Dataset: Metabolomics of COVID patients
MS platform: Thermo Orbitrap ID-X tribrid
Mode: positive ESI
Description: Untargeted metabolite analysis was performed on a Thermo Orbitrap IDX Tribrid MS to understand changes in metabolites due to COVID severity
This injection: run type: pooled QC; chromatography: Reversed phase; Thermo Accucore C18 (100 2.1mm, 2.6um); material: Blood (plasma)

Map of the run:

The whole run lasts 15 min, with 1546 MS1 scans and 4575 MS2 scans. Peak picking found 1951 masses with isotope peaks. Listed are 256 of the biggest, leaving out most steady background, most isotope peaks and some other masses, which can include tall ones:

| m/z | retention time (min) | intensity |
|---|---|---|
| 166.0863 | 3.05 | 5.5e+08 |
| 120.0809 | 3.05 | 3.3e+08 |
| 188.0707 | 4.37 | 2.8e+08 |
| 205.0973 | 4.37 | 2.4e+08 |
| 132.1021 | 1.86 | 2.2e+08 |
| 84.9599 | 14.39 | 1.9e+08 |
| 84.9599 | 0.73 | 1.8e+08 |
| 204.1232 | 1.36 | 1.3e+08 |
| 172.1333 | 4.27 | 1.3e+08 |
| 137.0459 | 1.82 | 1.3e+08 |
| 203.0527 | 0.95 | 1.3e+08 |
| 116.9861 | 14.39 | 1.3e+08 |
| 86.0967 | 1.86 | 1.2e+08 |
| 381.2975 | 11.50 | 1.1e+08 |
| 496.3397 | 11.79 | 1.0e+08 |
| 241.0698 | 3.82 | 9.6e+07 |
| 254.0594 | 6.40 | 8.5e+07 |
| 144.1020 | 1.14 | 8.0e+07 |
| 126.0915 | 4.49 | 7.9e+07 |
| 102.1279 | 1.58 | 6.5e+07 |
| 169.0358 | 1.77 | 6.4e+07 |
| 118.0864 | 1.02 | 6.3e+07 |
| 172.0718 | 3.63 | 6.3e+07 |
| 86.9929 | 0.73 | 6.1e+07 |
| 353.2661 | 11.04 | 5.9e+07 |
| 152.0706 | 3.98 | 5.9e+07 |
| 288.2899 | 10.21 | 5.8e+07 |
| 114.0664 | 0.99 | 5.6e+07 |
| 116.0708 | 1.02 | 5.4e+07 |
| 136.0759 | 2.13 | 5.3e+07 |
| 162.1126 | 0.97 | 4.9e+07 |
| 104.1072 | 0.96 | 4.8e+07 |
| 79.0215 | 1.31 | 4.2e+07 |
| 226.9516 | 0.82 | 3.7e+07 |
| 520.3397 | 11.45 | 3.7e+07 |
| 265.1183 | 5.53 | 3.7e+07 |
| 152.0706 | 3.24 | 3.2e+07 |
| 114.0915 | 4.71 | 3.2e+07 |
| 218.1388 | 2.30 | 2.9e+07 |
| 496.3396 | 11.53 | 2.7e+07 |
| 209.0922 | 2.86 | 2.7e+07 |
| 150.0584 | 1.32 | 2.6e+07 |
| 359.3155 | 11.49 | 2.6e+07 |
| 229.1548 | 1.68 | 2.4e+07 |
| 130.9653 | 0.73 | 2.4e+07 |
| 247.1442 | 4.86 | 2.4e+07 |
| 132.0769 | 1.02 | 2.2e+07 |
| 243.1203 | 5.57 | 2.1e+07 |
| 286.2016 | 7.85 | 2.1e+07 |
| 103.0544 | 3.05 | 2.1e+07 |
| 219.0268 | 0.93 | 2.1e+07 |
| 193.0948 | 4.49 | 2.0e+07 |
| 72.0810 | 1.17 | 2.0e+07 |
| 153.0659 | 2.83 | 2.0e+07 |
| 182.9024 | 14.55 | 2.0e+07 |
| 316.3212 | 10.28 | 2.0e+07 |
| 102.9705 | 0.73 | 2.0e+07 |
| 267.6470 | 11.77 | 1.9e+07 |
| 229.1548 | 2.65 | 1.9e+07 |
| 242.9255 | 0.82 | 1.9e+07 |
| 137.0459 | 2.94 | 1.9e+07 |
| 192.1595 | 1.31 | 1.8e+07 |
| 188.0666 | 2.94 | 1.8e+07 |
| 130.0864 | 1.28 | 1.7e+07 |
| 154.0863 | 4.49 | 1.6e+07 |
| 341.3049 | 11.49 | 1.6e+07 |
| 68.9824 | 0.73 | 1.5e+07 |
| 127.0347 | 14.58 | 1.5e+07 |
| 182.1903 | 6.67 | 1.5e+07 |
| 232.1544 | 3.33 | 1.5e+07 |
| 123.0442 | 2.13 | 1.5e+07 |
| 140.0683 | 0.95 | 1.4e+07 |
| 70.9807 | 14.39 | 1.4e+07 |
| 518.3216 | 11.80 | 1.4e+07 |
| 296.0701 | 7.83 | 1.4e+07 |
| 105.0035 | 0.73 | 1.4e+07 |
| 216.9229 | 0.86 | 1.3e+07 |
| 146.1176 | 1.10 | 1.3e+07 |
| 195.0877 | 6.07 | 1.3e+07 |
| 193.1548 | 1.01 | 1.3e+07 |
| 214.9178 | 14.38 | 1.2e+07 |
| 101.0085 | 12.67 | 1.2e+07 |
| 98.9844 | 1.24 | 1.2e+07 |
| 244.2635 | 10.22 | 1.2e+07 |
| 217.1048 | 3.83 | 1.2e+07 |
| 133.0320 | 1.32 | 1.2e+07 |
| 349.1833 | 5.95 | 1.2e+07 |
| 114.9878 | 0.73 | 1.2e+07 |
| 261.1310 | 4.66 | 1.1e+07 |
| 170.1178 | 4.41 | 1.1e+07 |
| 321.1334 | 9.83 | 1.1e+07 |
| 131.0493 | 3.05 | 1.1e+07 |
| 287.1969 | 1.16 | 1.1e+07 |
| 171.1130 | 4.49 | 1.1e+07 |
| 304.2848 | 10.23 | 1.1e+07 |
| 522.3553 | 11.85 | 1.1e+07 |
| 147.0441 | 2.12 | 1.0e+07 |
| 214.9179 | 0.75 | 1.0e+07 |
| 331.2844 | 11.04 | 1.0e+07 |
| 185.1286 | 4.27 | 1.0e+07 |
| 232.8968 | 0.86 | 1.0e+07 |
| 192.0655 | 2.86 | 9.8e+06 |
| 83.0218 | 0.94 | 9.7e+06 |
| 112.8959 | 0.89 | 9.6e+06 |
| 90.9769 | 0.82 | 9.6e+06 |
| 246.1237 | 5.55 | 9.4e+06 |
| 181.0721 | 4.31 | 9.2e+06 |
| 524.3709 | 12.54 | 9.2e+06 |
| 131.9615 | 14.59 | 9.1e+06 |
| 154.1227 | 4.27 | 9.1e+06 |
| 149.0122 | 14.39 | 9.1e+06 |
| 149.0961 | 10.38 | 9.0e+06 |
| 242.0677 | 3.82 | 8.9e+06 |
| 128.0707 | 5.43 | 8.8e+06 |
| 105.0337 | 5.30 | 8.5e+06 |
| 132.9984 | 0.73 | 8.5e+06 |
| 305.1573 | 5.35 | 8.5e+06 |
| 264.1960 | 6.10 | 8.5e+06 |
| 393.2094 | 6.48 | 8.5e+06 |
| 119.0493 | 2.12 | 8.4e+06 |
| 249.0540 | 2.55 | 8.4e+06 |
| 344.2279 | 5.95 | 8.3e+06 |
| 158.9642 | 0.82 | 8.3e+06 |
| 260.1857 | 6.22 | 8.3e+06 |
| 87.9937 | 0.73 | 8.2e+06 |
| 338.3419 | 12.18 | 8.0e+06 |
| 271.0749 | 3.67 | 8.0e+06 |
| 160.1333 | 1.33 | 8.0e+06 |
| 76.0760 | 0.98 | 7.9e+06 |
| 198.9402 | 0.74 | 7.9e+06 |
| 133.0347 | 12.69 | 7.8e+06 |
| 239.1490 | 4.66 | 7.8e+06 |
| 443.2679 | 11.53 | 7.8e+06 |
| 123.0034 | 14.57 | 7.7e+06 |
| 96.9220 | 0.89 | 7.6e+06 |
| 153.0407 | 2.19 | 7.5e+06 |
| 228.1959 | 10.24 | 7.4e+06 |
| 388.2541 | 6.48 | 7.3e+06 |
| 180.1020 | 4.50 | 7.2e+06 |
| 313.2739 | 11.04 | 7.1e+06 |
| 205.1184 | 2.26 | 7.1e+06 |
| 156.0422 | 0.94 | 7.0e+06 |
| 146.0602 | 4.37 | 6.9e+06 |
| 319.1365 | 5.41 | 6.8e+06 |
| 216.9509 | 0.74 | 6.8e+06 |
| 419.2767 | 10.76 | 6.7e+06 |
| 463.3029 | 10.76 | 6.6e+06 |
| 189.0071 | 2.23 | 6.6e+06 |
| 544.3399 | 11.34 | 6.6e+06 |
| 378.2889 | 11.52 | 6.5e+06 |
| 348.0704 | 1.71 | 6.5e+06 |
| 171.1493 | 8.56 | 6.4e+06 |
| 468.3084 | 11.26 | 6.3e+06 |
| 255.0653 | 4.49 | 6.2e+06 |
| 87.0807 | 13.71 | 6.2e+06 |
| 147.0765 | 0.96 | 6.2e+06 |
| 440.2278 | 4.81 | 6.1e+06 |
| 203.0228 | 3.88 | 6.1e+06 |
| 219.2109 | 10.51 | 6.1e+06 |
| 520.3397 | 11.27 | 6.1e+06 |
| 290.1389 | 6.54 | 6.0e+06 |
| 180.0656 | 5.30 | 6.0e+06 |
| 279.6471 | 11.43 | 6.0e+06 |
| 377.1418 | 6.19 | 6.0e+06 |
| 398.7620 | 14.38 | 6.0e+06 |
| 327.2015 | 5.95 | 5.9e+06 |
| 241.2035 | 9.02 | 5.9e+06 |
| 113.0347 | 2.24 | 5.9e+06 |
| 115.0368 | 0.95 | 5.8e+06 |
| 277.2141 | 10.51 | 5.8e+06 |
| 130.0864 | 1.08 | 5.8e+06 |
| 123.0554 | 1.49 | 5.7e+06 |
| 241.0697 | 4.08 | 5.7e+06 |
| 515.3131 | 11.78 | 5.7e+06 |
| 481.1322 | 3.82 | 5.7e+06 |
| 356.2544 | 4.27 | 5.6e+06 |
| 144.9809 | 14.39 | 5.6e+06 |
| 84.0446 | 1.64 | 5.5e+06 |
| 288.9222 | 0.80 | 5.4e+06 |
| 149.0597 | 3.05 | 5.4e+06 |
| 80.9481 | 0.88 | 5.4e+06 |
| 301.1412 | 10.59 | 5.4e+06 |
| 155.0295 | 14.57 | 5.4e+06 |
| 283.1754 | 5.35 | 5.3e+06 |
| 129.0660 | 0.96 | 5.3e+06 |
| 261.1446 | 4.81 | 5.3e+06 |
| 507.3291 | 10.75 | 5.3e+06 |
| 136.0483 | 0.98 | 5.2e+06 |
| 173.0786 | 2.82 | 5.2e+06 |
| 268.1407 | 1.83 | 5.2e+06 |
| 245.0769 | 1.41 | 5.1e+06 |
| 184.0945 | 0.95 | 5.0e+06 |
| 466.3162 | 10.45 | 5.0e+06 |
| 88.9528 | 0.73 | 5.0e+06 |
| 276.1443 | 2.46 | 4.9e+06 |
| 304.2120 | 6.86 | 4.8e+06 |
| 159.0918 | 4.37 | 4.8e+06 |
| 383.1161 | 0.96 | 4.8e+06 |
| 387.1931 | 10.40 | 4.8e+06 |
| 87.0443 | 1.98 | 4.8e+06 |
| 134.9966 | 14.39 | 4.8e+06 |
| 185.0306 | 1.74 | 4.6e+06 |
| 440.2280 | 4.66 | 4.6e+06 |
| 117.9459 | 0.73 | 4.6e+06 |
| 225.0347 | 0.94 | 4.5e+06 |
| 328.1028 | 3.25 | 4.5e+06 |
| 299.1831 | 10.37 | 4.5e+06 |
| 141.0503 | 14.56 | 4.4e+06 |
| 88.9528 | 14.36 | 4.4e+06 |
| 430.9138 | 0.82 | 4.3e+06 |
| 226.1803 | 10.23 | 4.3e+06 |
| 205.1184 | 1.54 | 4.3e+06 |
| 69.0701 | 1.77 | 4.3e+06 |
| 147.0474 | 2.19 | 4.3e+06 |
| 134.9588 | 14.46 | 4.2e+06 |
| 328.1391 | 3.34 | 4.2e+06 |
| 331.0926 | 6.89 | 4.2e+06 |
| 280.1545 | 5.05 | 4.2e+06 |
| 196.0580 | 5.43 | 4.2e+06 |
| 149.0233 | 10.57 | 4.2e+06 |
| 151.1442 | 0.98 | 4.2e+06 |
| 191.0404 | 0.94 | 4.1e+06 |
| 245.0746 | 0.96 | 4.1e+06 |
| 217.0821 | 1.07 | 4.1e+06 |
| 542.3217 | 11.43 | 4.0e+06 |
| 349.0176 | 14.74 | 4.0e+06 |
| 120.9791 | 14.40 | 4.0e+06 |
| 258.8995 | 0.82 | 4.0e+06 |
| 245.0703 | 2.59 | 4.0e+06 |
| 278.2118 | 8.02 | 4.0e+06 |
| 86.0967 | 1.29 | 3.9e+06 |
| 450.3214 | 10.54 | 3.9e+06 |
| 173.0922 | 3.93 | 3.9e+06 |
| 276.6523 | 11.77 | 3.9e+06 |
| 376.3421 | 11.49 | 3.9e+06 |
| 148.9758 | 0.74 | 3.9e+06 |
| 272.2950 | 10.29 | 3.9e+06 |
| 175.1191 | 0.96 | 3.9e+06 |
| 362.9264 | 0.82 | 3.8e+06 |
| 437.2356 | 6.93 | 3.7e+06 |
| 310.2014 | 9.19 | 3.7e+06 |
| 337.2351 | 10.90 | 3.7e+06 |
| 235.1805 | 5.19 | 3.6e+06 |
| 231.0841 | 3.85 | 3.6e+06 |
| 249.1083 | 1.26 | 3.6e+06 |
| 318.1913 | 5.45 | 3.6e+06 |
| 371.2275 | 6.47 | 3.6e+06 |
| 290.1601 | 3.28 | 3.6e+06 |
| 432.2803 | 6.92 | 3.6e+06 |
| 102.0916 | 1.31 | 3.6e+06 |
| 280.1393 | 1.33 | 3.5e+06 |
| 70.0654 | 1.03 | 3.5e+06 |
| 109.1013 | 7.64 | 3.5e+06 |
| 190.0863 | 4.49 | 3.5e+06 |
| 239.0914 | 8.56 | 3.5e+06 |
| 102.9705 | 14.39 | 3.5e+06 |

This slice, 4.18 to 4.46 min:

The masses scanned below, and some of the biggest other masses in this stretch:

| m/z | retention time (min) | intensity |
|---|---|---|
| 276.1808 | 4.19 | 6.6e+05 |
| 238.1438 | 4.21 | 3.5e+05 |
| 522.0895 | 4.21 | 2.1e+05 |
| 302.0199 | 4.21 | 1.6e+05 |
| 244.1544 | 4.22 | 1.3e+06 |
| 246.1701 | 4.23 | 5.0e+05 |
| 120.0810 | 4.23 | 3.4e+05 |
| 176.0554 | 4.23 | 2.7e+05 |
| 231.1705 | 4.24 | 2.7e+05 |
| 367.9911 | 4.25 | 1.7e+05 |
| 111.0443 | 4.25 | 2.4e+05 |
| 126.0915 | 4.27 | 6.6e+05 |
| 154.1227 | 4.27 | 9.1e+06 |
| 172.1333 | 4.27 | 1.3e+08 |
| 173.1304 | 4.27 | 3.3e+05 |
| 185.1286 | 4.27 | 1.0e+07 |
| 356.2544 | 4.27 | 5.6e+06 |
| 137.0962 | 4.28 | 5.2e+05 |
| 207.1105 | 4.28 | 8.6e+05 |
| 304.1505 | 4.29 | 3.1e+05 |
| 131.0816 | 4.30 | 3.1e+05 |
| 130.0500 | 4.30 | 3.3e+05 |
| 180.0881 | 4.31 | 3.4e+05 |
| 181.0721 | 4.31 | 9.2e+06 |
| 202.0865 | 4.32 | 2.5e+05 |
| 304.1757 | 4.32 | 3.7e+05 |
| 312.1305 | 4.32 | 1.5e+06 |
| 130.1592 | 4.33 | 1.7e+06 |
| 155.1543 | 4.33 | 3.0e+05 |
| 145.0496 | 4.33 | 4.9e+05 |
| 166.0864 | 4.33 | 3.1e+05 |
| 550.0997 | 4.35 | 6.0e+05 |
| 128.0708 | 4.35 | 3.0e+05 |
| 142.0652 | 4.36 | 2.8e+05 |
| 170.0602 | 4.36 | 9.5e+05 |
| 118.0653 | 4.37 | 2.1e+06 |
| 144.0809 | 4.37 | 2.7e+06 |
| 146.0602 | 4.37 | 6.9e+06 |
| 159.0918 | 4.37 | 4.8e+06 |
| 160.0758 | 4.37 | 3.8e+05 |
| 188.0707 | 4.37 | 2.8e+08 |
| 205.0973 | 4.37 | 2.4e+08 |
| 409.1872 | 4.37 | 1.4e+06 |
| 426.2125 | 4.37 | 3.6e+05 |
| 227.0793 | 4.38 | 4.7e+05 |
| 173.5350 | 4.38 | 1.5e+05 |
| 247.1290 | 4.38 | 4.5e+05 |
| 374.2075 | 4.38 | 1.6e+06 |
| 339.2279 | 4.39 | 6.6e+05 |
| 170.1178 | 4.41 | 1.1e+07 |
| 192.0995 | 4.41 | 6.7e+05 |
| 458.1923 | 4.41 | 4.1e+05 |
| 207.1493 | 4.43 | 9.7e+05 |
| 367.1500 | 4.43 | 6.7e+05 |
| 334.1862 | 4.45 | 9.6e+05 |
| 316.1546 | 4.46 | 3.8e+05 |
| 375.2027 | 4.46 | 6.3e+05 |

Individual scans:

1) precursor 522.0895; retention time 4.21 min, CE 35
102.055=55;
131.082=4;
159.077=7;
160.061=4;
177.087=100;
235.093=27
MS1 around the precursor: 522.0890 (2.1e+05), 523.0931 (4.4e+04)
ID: By mass alone: 159.077 C6H11N2O3+, 102.055 C4H8NO2+. Formula candidates: C14H26N3O14P2+, score 0.22. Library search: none.

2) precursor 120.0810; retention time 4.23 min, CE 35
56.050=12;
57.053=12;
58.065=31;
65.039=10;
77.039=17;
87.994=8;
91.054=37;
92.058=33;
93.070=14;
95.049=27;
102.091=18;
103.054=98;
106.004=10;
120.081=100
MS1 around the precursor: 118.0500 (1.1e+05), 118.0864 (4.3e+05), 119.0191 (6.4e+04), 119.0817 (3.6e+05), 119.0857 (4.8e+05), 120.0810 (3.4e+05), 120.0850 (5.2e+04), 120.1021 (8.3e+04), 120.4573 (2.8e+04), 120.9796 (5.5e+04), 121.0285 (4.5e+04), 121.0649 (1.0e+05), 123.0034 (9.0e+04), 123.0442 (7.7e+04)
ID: Ion formula C8H10N+; adduct and structure open. Confidence 1.00.
Peak assignments:
56.050: C3H6N+ loss of C5H4
65.039: C5H5+ loss of C3H5N
77.039: C6H5+ loss of C2H5N
91.054: C7H7+ loss of CH3N
93.070: C7H9+ loss of HCN
103.054: C8H7+ loss of NH3
120.081: C8H10N+ (precursor)

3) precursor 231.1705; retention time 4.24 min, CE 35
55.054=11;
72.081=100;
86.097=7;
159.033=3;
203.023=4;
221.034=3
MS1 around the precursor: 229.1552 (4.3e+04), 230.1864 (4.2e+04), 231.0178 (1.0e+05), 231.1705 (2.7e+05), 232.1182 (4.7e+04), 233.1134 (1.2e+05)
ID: C11H23N2O3+; most likely C11H22N2O3 as [M+H]+. No structure assigned. Confidence 0.99. Class: Carboxylic acids and derivatives.
Structure candidates for C11H22N2O3 [M+H]+, most likely first:
8% Valylleucine, CC(C)CC(NC(=O)C(N)C(C)C)C(=O)O
5% ValylIsoleucine, CCC(C)C(NC(=O)C(N)C(C)C)C(=O)O
87% not listed
Peak assignments:
55.054: C4H7+ loss of C7H16N2O3
72.081: C4H10N+ loss of C7H13NO3
86.097: C5H12N+ loss of C6H11NO3

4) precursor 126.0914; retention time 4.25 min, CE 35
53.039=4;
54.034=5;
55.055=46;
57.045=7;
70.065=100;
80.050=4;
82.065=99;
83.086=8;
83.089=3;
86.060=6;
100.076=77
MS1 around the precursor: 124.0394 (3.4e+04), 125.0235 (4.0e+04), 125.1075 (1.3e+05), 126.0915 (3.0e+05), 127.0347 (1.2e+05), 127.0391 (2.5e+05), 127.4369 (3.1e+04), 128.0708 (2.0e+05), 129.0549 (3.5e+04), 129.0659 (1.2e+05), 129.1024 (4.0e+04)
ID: Ion formula C7H12NO+; adduct and structure open. Confidence 0.99.
Structure candidates for C7H11NO [M+H]+, most likely first:
6% 2-Ethyl-4,5-dimethyloxazole, CCc1nc(C)c(C)o1
4% 4-prop-2-ynylmorpholine, C#CCN1CCOCC1
90% not listed
Peak assignments:
53.039: C4H5+ loss of C3H7NO
54.034: C3H4N+ loss of C4H8O
55.055: C4H7+ loss of C3H5NO
70.065: C4H8N+ loss of C3H4O
82.065: C5H8N+ loss of C2H4O
83.086: C6H11+ loss of HNCO
86.060: C4H8NO+ loss of C3H4
100.076: C5H10NO+ loss of C2H2

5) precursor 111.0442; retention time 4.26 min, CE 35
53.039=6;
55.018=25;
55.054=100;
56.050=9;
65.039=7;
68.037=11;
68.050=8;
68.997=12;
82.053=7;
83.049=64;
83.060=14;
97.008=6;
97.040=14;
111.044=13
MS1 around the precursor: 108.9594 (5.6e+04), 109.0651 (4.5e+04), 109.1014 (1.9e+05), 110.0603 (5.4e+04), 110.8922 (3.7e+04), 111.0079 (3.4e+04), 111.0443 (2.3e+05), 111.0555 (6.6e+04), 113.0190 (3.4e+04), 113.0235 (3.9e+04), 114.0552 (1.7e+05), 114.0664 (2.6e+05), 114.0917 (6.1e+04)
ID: Ion formula C6H7O2+; adduct and structure open. May be an in-source fragment. Confidence 0.97.
Peak assignments:
53.039: C4H5+ loss of C2H2O2
55.018: C3H3O+ loss of C3H4O
55.054: C4H7+ loss of C2O2
65.039: C5H5+ loss of CH2O2
68.997: C3HO2+ loss of C3H6
83.049: C5H7O+ loss of CO
111.044: C6H7O2+ (precursor)

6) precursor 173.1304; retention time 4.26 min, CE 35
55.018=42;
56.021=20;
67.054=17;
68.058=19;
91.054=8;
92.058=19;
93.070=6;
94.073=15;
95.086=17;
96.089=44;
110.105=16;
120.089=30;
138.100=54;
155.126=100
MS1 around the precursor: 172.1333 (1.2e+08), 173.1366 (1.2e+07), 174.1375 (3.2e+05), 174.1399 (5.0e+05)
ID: By mass alone: 95.086 C7H11+, 93.070 C7H9+, 67.054 C5H7+, 55.018 C3H3O+. Formula: undetermined. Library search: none. The spectrum may be mixed.

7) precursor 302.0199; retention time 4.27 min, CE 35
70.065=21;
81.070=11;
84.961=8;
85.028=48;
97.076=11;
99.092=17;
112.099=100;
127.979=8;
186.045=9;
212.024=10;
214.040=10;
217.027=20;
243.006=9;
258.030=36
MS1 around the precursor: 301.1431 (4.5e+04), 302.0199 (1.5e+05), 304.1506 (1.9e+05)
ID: Losses from the precursor: CO2 to 258.030. By mass alone: 99.092 C5H11N2+, 97.076 C5H9N2+, 85.028 C4H5O2+, 81.070 C6H9+, 70.065 C4H8N+. Commonly read as 70.065 (proline immonium), though other structures fit. Formula: undetermined. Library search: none.

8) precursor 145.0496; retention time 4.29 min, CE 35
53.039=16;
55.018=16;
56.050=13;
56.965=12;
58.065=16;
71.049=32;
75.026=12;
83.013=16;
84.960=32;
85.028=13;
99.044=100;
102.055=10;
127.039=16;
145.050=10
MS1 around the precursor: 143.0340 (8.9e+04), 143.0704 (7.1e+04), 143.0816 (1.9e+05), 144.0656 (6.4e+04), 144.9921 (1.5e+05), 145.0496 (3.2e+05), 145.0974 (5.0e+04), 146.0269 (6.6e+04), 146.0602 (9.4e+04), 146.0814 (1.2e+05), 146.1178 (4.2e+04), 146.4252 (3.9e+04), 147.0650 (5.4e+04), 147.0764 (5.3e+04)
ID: Ion formula C6H9O4+; adduct and structure open. Confidence 1.00.
Peak assignments:
53.039: C4H5+ loss of C2H4O4
55.018: C3H3O+ loss of C3H6O3
71.049: C4H7O+ loss of C2H2O3
83.013: C4H3O2+ loss of C2H6O2
85.028: C4H5O2+ loss of C2H4O2
99.044: C5H7O2+ loss of CH2O2
127.039: C6H7O3+ loss of H2O
145.050: C6H9O4+ (precursor)

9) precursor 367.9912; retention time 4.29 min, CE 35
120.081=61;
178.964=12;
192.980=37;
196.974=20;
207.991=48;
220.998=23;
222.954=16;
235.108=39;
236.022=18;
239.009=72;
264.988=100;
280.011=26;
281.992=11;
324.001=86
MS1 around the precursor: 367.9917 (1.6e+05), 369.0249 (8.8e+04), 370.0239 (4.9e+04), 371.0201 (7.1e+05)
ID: Probably not a sample metabolite as such: iron adduct ion, FeC9H14NO11+. Confidence 0.81.

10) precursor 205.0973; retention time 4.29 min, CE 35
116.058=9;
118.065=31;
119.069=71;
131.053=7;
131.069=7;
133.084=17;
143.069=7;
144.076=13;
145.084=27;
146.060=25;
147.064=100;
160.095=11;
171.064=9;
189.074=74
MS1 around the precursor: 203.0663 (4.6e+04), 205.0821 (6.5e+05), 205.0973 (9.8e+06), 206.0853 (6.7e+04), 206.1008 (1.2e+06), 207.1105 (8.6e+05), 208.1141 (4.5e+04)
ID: Ion formula C11H13N2O2+; adduct and structure open. Some main peaks are unassigned, so the spectrum may be mixed.

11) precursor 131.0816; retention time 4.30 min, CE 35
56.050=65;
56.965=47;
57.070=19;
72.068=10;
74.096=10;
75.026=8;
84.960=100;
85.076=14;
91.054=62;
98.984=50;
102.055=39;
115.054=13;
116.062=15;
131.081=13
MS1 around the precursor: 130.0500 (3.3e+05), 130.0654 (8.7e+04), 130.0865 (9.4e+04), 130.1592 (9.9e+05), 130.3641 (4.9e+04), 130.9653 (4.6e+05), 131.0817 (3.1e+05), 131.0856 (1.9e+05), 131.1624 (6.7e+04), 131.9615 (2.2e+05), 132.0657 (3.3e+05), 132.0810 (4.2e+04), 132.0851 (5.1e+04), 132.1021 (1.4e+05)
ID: C5H11N2O2+; most likely C5H10N2O2 as [M+H]+. No structure assigned. Some main peaks are unassigned, so the spectrum may be mixed. The spectrum may be mixed.

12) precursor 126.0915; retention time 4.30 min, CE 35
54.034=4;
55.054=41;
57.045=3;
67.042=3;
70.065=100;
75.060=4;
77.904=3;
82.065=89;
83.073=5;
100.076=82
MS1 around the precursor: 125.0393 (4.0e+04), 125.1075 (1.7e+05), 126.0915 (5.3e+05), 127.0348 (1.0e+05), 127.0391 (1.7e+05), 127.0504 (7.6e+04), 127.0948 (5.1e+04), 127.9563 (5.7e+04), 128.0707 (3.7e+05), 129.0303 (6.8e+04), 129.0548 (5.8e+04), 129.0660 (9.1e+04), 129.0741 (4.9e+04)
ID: Ion formula C7H12NO+; adduct and structure open. Confidence 0.99.
Structure candidates for C7H11NO [M+H]+, most likely first:
6% 2-Ethyl-4,5-dimethyloxazole, CCc1nc(C)c(C)o1
4% 4-prop-2-ynylmorpholine, C#CCN1CCOCC1
90% not listed
Peak assignments:
54.034: C3H4N+ loss of C4H8O
55.054: C4H7+ loss of C3H5NO
70.065: C4H8N+ loss of C3H4O
82.065: C5H8N+ loss of C2H4O
100.076: C5H10NO+ loss of C2H2

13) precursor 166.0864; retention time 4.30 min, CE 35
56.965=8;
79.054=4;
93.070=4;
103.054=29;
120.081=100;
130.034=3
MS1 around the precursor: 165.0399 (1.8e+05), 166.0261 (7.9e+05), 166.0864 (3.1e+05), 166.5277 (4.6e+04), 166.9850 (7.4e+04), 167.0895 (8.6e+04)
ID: Level 2: Phenylalanine | C9H11NO2 | [M+H]+ | NC(Cc1ccccc1)C(=O)O.
Peak assignments:
79.054: C6H7+ loss of C3H5NO2
93.070: C7H9+ loss of C2H3NO2
103.054: C8H7+ loss of CH5NO2
120.081: C8H10N+ phenylalanine immonium

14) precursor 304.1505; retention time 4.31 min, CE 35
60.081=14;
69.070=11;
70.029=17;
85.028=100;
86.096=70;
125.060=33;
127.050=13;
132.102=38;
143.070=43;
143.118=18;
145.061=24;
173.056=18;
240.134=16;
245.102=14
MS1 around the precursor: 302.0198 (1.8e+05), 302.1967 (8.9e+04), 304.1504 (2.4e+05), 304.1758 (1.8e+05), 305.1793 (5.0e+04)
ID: Ion formula probably C12H22N3O6+. The call may need more than this one scan. Confidence 0.78.
Peak assignments:
60.081: C3H10N+
69.070: C5H9+
70.029: C3H4NO+
85.028: C4H5O2+
86.096: C5H12N+
125.060: C7H9O2+ loss of C5H13N3O4
127.050: C5H7N2O2+ loss of C7H15NO4
132.102: C6H14NO2+ loss of C6H8N2O4
143.070: C7H11O3+ loss of C5H11N3O3
143.118: C7H15N2O+ loss of C5H7NO5
145.061: C5H9N2O3+ loss of C7H13NO3
173.056: C6H9N2O4+ loss of C6H13NO2
240.134: C11H18N3O3+ loss of CH2O2 + H2O
245.102: C11H17O6+ loss of CH5N3

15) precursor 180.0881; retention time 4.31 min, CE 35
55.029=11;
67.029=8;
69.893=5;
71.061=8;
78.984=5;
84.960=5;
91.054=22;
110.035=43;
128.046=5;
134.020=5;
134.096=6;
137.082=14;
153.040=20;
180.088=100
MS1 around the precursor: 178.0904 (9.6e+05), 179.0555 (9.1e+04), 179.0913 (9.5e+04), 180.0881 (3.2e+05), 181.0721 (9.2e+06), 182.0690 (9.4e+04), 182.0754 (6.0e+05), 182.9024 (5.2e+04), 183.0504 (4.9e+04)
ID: C7H10N5O+; most likely C7H9N5O as [M+H]+. No structure assigned. Confidence 0.85.
Structure candidates for C7H9N5O [M+H]+, most likely first:
30% CN(C)c1nc2nc[nH]c2c(=O)[nH]1
70% not listed
Peak assignments:
55.029: C2H3N2+ loss of C5H7N3O
67.029: C3H3N2+ loss of C4H7N3O
71.061: C3H7N2+ loss of C4H3N3O
110.035: C4H4N3O+ loss of C3H6N2
137.082: C6H9N4+ loss of HNCO
180.088: C7H10N5O+ (precursor)

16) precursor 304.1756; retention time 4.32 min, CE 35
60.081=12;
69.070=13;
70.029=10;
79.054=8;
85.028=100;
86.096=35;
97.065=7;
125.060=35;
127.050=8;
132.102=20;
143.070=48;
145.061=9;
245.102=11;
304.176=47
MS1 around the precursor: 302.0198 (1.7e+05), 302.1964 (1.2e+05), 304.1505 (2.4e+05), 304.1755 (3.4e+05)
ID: CAR 7:1;O2, C14H25NO6, [M+H]+; acylcarnitine by its class-specific fragments.
Peak assignments:
60.081: C3H10N+
69.070: C5H9+
70.029: C3H4NO+
79.054: C6H7+
85.028: C4H5O2+
86.096: C5H12N+
97.065: C6H9O+
125.060: C7H9O2+ loss of C7H17NO4
132.102: C6H14NO2+ loss of C8H12O4
143.070: C7H11O3+ loss of C7H15NO3
245.102: C11H17O6+ loss of C3H9N
304.176: C14H26NO6+ (precursor)

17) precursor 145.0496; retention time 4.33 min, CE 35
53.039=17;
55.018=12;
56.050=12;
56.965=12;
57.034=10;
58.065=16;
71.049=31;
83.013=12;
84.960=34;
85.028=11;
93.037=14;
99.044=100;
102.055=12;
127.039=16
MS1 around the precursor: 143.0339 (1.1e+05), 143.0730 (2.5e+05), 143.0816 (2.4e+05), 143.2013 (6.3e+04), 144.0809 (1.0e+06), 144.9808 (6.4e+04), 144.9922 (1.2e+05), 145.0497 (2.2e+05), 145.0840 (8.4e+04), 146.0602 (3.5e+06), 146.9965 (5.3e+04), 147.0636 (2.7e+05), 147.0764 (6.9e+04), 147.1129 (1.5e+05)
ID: Ion formula C6H9O4+; adduct and structure open. Confidence 1.00.
Peak assignments:
53.039: C4H5+ loss of C2H4O4
55.018: C3H3O+ loss of C3H6O3
57.034: C3H5O+ loss of C3H4O3
71.049: C4H7O+ loss of C2H2O3
83.013: C4H3O2+ loss of C2H6O2
85.028: C4H5O2+ loss of C2H4O2
99.044: C5H7O2+ loss of CH2O2
127.039: C6H7O3+ loss of H2O

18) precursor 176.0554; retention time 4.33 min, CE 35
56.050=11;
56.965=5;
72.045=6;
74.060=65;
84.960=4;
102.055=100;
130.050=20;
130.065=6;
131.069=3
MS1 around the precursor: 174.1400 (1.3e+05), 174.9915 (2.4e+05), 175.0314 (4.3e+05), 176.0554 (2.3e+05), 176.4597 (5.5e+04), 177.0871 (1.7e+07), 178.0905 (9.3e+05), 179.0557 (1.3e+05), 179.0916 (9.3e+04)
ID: Ion formula C6H10NO5+; adduct and structure open. Confidence 1.00.
Peak assignments:
56.050: C3H6N+ loss of C3H4O5
72.045: C3H6NO+ loss of C3H4O4
74.060: C3H8NO+ loss of C3H2O4
102.055: C4H8NO2+ loss of C2H2O3
130.050: C5H8NO3+ loss of CH2O2

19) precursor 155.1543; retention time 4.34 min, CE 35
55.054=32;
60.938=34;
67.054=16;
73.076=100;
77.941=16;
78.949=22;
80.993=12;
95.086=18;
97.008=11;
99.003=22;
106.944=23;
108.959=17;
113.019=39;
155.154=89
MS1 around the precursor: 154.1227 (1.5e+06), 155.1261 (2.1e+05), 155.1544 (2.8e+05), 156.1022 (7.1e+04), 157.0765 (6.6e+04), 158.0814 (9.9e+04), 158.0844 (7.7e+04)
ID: Ion formula probably C9H19N2+.

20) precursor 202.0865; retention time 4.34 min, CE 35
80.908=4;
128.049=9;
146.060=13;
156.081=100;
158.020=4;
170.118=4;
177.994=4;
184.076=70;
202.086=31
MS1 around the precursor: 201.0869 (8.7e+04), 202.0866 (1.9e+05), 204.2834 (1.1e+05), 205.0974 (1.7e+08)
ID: Best formula C12H11NO2 as [M+H]+; not identified further.
Peak assignments:
128.049: C9H6N+ loss of C3H6O2
146.060: C9H8NO+ loss of C3H4O
156.081: C11H10N+ loss of CH2O2
184.076: C12H10NO+ loss of H2O
202.086: C12H12NO2+ (precursor)

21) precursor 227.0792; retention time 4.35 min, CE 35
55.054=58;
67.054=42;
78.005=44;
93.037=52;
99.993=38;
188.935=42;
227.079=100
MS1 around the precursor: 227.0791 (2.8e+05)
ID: Elutes with scan 10, and together they fit one molecule, C11H12N2O2, as [M+H]+ there and [M+Na]+ here. That would make the ion C11H12N2NaO2+.

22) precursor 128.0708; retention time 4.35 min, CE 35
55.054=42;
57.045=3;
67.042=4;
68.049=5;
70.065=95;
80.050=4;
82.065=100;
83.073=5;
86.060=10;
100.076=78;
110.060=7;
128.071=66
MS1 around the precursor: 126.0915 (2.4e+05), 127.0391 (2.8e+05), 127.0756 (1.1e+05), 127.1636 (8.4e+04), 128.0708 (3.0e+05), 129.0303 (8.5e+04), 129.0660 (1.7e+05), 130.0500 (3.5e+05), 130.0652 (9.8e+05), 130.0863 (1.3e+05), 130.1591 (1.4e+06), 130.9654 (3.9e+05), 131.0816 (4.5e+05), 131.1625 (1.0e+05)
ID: Ion formula C6H10NO2+; adduct and structure open. Confidence 0.99.
Peak assignments:
55.054: C4H7+ loss of C2H3NO2
68.049: C4H6N+ loss of C2H4O2
70.065: C4H8N+ loss of C2H2O2
82.065: C5H8N+ loss of CH2O2
86.060: C4H8NO+ loss of C2H2O
100.076: C5H10NO+ loss of CO
110.060: C6H8NO+ loss of H2O
128.071: C6H10NO2+ (precursor)

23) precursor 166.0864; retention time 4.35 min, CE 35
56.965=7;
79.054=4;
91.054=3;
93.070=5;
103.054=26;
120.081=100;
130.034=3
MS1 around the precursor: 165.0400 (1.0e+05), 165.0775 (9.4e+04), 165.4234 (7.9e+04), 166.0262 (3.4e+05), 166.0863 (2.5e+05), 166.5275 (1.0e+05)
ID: C9H11NO2, seen as [M+H]+. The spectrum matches Phenylalanine, NC(Cc1ccccc1)C(=O)O (MSI level 2).
Peak assignments:
79.054: C6H7+ loss of C3H5NO2
91.054: C7H7+ benzyl/tropylium
93.070: C7H9+ loss of C2H3NO2
103.054: C8H7+ loss of CH5NO2
120.081: C8H10N+ phenylalanine immonium

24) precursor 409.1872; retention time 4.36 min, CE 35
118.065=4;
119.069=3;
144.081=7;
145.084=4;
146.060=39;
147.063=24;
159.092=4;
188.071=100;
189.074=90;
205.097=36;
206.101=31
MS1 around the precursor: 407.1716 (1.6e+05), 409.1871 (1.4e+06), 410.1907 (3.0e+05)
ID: Comes out with scan 10, and together they fit one molecule, C11H12N2O2, as [M+H]+ there and [2M+H]+ here. That would make the ion C22H25N4O4+.
Peak assignments:
118.065: C8H8N+
144.081: C10H10N+
146.060: C9H8NO+
159.092: C10H11N2+
188.071: C11H10NO2+
205.097: C11H13N2O2+

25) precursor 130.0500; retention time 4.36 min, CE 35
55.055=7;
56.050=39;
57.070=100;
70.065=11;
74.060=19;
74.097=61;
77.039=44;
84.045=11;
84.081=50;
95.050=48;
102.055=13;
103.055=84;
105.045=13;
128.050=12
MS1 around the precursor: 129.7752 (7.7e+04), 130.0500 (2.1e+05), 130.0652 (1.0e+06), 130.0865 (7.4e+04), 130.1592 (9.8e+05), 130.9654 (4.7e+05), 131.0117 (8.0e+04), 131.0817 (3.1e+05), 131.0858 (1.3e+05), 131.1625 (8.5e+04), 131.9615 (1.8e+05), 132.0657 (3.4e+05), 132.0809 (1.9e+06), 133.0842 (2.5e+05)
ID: Ion formula C5H8NO3+; adduct and structure open. The spectrum may be mixed.

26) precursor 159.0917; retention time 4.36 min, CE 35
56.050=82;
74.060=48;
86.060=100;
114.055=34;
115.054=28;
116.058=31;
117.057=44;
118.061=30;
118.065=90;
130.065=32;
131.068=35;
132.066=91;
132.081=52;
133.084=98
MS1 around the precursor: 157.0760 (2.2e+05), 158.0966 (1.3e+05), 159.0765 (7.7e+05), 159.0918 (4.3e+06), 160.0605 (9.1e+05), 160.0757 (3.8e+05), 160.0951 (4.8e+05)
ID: Ion formula probably C10H11N2+. Some main peaks are unassigned, so the spectrum may be mixed.

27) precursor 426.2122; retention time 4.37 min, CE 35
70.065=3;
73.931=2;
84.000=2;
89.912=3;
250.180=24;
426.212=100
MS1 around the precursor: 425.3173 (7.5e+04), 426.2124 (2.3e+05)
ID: Ion formula probably C21H32NO8+. Confidence 0.68.
Peak assignments:
70.065: C4H8N+
250.180: C15H24NO2+ loss of C6H8O6
426.212: C21H32NO8+ (precursor)

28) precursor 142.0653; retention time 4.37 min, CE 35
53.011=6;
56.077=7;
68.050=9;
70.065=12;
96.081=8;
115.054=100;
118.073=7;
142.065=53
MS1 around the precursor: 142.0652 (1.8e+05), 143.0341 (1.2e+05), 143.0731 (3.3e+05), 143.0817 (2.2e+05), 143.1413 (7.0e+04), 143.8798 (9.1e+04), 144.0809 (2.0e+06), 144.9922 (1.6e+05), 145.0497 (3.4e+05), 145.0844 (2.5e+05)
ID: Ion formula probably C10H8N+. Confidence 0.78.
Peak assignments:
115.054: C9H7+ loss of HCN
142.065: C10H8N+ (precursor)

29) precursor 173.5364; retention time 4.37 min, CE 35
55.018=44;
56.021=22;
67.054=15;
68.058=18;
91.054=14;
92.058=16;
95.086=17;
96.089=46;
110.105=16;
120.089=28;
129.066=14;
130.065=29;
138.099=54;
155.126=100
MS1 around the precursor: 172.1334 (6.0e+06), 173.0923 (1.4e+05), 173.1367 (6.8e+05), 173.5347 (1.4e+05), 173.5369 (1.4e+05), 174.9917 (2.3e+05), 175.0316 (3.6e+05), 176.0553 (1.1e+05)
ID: Formula: undetermined. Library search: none. The spectrum may be mixed.

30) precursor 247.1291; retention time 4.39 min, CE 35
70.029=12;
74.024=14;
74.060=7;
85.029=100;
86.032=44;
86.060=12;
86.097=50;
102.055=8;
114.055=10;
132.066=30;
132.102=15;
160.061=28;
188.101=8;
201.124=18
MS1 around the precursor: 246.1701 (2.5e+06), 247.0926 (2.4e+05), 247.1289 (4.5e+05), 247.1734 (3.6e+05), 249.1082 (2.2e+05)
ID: Ion formula probably C10H19N2O5+. Confidence 0.51. The spectrum may be mixed.
Peak assignments:
70.029: C3H4NO+ loss of C7H15NO4
74.024: C2H4NO2+ loss of C8H15NO3
74.060: C3H8NO+ loss of C7H11NO4
85.029: C4H5O2+ loss of C6H14N2O3
86.060: C4H8NO+ loss of C6H11NO4
86.097: C5H12N+ loss of C5H7NO5
102.055: C4H8NO2+ loss of C6H11NO3
114.055: C5H8NO2+ loss of C5H11NO3
132.066: C5H10NO3+ loss of C5H9NO2
132.102: C6H14NO2+ loss of C4H5NO3
160.061: C6H10NO4+ loss of C4H9NO
201.124: C9H17N2O3+ loss of CH2O2

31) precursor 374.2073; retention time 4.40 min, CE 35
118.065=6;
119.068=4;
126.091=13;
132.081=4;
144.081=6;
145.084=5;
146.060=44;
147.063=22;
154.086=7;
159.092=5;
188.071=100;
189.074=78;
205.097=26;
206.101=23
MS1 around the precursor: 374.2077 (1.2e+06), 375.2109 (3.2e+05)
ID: C20H28N3O4+; most likely C20H27N3O4 as [M+H]+. No structure assigned. Confidence 0.85.
Peak assignments:
118.065: C8H8N+
126.091: C7H12NO+
144.081: C10H10N+
146.060: C9H8NO+
154.086: C8H12NO2+
159.092: C10H11N2+
188.071: C11H10NO2+ loss of C9H18N2O2
205.097: C11H13N2O2+ loss of C9H15NO2

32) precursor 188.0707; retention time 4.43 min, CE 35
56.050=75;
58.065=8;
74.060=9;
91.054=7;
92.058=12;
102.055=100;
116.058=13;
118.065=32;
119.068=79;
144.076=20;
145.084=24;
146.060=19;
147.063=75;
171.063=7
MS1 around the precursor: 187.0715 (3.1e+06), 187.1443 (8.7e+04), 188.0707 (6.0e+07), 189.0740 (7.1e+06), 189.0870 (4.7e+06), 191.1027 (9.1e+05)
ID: Elutes with scan 10, and the two masses fit one molecule, C11H12N2O2, as [M+H]+ there and [M+H-NH3]+ here. The ion is then C11H10NO2+.

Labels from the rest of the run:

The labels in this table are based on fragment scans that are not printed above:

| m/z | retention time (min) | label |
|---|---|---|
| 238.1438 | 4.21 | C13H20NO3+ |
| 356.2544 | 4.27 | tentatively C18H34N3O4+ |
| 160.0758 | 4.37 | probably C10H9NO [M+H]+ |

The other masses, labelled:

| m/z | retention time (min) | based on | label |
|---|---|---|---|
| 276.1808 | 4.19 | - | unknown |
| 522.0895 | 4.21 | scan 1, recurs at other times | unknown (perhaps background, or a peak's tail) |
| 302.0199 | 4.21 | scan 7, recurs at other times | unknown (perhaps background, or a peak's tail) |
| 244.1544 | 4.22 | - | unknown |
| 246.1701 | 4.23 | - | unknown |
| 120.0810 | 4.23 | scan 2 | C8H10N+ |
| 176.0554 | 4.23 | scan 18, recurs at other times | C6H10NO5+ (perhaps background, or a peak's tail) |
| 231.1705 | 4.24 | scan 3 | probably C11H22N2O3 [M+H]+ |
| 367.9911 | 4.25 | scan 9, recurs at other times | probably an iron adduct ion (perhaps background, or a peak's tail) |
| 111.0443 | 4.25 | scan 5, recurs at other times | probably C6H7O2+ (perhaps background, or a peak's tail) |
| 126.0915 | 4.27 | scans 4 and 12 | C7H12NO+ |
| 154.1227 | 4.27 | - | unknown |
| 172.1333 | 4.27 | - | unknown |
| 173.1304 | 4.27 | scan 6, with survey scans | probably an isotope peak of 172.1333 |
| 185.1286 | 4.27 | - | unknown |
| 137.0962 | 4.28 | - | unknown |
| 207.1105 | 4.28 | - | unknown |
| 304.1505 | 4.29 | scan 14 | tentatively C12H22N3O6+ |
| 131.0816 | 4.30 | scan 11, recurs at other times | probably C5H10N2O2 [M+H]+ (the spectrum may be mixed) (perhaps background, or a peak's tail) |
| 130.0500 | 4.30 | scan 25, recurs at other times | probably C5H8NO3+ (the spectrum may be mixed) (perhaps background, or a peak's tail) |
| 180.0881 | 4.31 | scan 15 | probably C7H9N5O [M+H]+ |
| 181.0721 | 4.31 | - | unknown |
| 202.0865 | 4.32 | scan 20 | probably C12H11NO2 [M+H]+ |
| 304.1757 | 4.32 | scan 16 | CAR 7:1;O2, C14H25NO6 [M+H]+ |
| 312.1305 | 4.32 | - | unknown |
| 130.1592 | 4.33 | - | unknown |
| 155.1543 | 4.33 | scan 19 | tentatively C9H19N2+ |
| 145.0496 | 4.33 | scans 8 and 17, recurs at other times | C6H9O4+ (perhaps background, or a peak's tail) |
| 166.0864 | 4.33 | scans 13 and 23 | putatively Phenylalanine, C9H11NO2 [M+H]+ |
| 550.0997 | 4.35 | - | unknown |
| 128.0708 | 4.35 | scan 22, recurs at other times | C6H10NO2+ (perhaps background, or a peak's tail) |
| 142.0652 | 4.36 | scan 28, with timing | probably [M+H-H2O]+ of the molecule that gives 160.0758 (C10H9NO) |
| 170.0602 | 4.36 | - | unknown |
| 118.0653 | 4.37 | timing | probably an in-source fragment of the molecule that gives 188.0707 (C11H10NO2+) |
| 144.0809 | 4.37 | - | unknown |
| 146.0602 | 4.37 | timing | probably an in-source fragment of the molecule that gives 188.0707 (C11H10NO2+) |
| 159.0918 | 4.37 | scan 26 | tentatively C10H11N2+ (the spectrum may be mixed) |
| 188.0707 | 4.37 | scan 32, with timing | probably [M+H-NH3]+ of the molecule that gives 205.0973 (C11H12N2O2) |
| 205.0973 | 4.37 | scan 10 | probably C11H13N2O2+ (the spectrum may be mixed), which with 227.0793, 409.1872 and 188.0707 fits [M+H]+ of C11H12N2O2 |
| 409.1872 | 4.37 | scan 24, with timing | probably [2M+H]+ of the molecule that gives 205.0973 (C11H12N2O2) |
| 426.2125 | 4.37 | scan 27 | tentatively C21H32NO8+ |
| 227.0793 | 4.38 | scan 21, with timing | probably [M+Na]+ of the molecule that gives 205.0973 (C11H12N2O2) |
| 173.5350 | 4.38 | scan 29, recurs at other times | unknown (perhaps background, or a peak's tail) |
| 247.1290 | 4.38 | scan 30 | tentatively C10H19N2O5+ (the spectrum may be mixed) |
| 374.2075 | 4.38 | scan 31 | probably C20H27N3O4 [M+H]+ |
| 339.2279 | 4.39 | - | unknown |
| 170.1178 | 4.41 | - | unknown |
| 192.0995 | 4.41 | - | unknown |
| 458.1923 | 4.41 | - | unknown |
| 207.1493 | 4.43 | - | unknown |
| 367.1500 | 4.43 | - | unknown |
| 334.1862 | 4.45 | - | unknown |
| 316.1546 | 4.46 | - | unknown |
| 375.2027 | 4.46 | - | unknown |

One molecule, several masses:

- At 4.37 min, 2 masses probably come from one molecule, C10H9NO: 160.0758 [M+H]+ and 142.0652 [M+H-H2O]+.
- At 4.37 min, 4 masses probably come from one molecule, C11H12N2O2: 205.0973 [M+H]+, 227.0793 [M+Na]+, 409.1872 [2M+H]+ and 188.0707 [M+H-NH3]+.